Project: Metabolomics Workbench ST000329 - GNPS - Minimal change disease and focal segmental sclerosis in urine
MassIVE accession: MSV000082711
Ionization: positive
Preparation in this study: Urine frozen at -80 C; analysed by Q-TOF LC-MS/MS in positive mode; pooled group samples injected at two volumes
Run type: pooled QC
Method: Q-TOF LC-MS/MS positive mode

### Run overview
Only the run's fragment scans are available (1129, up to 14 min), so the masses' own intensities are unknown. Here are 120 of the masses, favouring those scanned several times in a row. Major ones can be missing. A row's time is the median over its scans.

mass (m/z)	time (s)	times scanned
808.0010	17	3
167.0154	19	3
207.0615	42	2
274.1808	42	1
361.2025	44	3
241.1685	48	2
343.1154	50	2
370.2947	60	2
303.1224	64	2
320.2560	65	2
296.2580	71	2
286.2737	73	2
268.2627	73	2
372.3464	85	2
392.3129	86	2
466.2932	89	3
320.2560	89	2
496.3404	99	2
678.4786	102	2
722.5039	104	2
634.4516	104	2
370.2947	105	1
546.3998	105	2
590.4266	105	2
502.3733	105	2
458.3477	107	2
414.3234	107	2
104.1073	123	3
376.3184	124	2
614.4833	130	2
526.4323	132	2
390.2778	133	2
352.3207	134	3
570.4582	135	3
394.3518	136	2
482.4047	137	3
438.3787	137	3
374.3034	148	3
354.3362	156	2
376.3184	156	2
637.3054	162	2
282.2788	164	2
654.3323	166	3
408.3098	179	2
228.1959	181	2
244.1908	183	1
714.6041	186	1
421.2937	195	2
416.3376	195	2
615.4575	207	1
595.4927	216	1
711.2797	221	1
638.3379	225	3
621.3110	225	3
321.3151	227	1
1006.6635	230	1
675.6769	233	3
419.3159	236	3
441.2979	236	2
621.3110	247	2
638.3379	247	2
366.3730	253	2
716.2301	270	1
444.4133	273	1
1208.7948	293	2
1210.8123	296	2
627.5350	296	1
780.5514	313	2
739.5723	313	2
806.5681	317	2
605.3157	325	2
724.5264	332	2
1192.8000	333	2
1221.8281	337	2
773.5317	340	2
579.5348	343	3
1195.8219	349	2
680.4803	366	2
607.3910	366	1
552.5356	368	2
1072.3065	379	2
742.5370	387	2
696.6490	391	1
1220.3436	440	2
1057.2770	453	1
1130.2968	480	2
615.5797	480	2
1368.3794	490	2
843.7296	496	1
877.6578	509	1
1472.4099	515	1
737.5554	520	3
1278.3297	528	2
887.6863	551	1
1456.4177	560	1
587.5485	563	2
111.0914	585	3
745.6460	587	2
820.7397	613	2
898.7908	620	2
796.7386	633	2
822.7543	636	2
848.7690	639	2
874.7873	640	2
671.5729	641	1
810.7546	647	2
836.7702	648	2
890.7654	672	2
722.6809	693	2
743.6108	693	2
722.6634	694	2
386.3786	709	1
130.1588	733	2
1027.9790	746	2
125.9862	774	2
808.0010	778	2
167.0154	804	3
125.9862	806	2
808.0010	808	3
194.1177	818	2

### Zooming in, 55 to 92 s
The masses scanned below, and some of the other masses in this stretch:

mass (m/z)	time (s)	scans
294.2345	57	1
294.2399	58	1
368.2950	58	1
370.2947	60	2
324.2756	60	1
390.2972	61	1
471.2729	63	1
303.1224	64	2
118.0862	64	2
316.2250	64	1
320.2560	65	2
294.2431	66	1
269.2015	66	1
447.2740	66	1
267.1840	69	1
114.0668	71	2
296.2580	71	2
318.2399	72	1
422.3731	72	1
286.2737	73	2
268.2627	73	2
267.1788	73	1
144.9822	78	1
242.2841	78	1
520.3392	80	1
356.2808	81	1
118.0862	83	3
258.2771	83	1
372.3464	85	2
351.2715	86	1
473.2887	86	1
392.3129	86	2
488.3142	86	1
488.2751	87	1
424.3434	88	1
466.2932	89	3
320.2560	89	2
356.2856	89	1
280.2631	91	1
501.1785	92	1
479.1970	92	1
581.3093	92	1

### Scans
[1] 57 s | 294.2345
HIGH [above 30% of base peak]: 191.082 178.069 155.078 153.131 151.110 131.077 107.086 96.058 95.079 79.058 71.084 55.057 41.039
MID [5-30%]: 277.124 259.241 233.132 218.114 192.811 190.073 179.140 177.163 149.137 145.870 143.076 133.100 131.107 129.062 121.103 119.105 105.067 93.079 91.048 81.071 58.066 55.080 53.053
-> Low-mass fragments fit 71.084 C5H11+, 41.039 C3H5+. No confident formula. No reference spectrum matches.

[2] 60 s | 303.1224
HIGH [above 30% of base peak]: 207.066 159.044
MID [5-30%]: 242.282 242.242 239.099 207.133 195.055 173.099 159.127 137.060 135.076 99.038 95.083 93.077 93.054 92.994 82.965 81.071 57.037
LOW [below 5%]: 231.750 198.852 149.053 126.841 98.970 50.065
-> Assigned product ions: 159.044 C10H7O2+, 93.054 C3H9O3+. Ion formula probably C17H19O5+.

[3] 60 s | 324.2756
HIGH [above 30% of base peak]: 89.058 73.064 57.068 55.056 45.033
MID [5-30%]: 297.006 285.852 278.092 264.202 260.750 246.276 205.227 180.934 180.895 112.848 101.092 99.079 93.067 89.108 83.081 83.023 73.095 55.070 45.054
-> Low-mass fragments fit 83.023 C3H3N2O+, 45.033 C2H5O+. No confident formula. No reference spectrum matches.

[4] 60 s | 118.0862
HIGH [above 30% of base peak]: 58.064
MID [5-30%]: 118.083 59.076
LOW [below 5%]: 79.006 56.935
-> The ion is C5H12NO2+. Class: Carboxylic acids and derivatives.

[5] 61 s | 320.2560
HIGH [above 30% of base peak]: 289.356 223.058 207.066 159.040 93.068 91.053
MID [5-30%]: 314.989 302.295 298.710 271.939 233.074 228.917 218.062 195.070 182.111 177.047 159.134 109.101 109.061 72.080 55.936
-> Low-mass fragments fit 109.101 C8H13+, 91.053 C7H7+, 72.080 C4H10N+. Possible markers: 91.053 (benzyl or tropylium). No confident formula. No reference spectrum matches.

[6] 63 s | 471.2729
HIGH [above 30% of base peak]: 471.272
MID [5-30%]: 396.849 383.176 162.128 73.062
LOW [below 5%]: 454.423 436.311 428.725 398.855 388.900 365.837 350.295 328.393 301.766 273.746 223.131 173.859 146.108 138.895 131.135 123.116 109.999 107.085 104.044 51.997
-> Low-mass fragments fit 162.128 C11H16N+, 123.116 C9H15+, 107.085 C8H11+. No confident formula. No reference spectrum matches.

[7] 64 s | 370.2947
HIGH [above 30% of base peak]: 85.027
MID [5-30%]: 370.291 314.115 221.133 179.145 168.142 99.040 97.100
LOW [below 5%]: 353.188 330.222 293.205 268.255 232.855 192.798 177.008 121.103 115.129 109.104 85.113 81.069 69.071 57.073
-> The ion is C21H40NO4+. Some main peaks are unassigned, so the spectrum may be mixed.

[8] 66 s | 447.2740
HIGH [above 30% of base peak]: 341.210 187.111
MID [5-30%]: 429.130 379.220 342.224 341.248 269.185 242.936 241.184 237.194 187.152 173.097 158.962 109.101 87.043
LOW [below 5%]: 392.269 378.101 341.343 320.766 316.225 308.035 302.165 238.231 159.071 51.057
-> Fragments: 341.248 C23H33O2+, 341.210 C22H29O3+, 187.111 C13H15O+, 109.101 C8H13+, 87.043 C4H7O2+. Ion formula probably C26H39O6+.

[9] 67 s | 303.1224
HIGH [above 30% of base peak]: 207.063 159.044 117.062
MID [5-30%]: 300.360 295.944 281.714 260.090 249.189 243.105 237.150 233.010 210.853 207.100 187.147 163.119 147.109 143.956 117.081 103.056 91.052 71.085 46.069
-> Peaks explained: 207.100 C12H15O3+, 207.063 C11H11O4+, 187.147 C14H19+, 159.044 C10H7O2+, 71.085 C5H11+. The ion is C17H19O5+. Some main peaks are unassigned, so the spectrum may be mixed.

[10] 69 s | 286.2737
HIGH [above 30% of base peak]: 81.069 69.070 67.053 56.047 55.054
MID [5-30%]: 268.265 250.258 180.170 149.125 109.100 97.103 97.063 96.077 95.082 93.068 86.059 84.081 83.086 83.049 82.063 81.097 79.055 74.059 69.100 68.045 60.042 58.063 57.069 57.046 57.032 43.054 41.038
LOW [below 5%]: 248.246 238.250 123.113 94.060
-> Fragment formulas: 81.069 C6H9+, 67.053 C5H7+, 55.054 C4H7+. The ion is C17H36NO2+.

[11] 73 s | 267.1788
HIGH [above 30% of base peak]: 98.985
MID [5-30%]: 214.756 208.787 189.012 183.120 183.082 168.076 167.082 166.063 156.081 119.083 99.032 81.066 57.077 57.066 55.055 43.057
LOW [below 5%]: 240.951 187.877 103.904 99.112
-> Low-mass fragments fit 168.076 C7H10N3O2+. No confident formula. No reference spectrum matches.

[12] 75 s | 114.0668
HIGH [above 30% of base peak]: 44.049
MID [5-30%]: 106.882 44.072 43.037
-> Ion formula probably C4H8N3O+.
Ranked candidates for C4H7N3O [M+H]+:
- 0.37 Creatinine, CN1CC(=O)NC1=N
- 0.63 not listed

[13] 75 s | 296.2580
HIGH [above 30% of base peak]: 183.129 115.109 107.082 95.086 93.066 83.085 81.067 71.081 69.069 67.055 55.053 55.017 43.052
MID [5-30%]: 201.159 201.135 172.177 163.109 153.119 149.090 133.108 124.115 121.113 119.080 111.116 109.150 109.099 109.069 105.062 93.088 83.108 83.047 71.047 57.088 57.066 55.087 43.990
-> Fragments: 83.085 C6H11+, 69.069 C5H9+, 55.017 C3H3O+. The ion is C18H34NO2+. Some main peaks are unassigned, so the spectrum may be mixed.

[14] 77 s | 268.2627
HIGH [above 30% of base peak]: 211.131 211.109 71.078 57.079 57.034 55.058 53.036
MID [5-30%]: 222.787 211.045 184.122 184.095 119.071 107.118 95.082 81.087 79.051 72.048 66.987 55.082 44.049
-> Low-mass fragments fit 57.034 C3H5O+, 44.049 C2H6N+. No confident formula. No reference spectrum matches.

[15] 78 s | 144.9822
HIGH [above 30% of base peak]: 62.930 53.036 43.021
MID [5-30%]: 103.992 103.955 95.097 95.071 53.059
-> Likely inorganic or metal-containing ion. This scan alone may not settle the call.

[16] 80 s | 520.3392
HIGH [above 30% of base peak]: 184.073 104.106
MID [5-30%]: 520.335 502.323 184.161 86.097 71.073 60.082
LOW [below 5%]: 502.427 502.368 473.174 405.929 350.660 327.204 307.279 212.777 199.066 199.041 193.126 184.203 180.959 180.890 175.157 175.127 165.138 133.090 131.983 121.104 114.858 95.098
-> Lipid: LPC 18:2 (C26H50NO7P, [M+H]+).

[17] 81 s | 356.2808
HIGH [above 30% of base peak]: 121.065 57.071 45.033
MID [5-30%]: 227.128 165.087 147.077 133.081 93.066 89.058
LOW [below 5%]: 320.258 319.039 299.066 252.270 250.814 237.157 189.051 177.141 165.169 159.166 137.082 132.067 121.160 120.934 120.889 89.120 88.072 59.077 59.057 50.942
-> Ion formula probably C20H38NO4+. This scan alone may not settle the call.

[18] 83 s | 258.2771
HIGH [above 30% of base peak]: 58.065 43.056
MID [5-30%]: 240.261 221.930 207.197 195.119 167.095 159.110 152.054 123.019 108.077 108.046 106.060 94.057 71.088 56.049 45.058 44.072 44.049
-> Low-mass fragments fit 58.065 C3H8N+, 56.049 C3H6N+, 44.049 C2H6N+. No confident formula. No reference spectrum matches.

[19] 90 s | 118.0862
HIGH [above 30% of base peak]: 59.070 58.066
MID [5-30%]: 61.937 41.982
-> The ion is C5H12NO2+.

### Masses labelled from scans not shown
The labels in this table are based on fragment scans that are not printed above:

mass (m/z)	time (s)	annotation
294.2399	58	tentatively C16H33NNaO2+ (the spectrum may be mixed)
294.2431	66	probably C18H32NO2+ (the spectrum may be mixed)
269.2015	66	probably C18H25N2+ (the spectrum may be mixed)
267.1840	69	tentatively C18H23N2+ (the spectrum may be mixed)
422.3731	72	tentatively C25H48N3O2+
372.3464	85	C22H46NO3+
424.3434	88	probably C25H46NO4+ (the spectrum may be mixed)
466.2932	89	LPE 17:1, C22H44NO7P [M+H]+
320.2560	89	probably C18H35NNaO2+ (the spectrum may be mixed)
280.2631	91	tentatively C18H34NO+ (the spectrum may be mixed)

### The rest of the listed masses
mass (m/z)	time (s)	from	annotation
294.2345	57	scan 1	no label
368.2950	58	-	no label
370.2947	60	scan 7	probably C21H40NO4+ (the spectrum may be mixed)
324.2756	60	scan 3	no label
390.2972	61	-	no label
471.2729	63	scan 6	no label
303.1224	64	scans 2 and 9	tentatively C17H19O5+
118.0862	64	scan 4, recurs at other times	C5H12NO2+ (perhaps background, or a peak's tail)
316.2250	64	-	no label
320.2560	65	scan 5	no label
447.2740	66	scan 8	tentatively C26H39O6+
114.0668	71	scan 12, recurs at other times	tentatively C4H8N3O+ (perhaps background, or a peak's tail)
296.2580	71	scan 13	probably C18H34NO2+ (the spectrum may be mixed)
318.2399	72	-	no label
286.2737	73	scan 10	C17H36NO2+
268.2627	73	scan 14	no label
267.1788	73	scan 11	no label
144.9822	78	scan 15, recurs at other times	probably an inorganic or metal-containing ion (perhaps background, or a peak's tail)
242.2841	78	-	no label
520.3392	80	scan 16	LPC 18:2, C26H50NO7P [M+H]+
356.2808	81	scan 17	tentatively C20H38NO4+
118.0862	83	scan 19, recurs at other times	C5H12NO2+ (perhaps background, or a peak's tail)
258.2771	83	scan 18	no label
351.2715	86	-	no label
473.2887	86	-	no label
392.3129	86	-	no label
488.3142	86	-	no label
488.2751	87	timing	probably [M+Na]+ of the molecule that gives 466.2932 (LPE 17:1)
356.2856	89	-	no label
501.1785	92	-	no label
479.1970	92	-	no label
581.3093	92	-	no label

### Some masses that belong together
- At 89 s, 2 masses probably come from one molecule, LPE 17:1 (C22H44NO7P): 466.2932 [M+H]+ and 488.2751 [M+Na]+.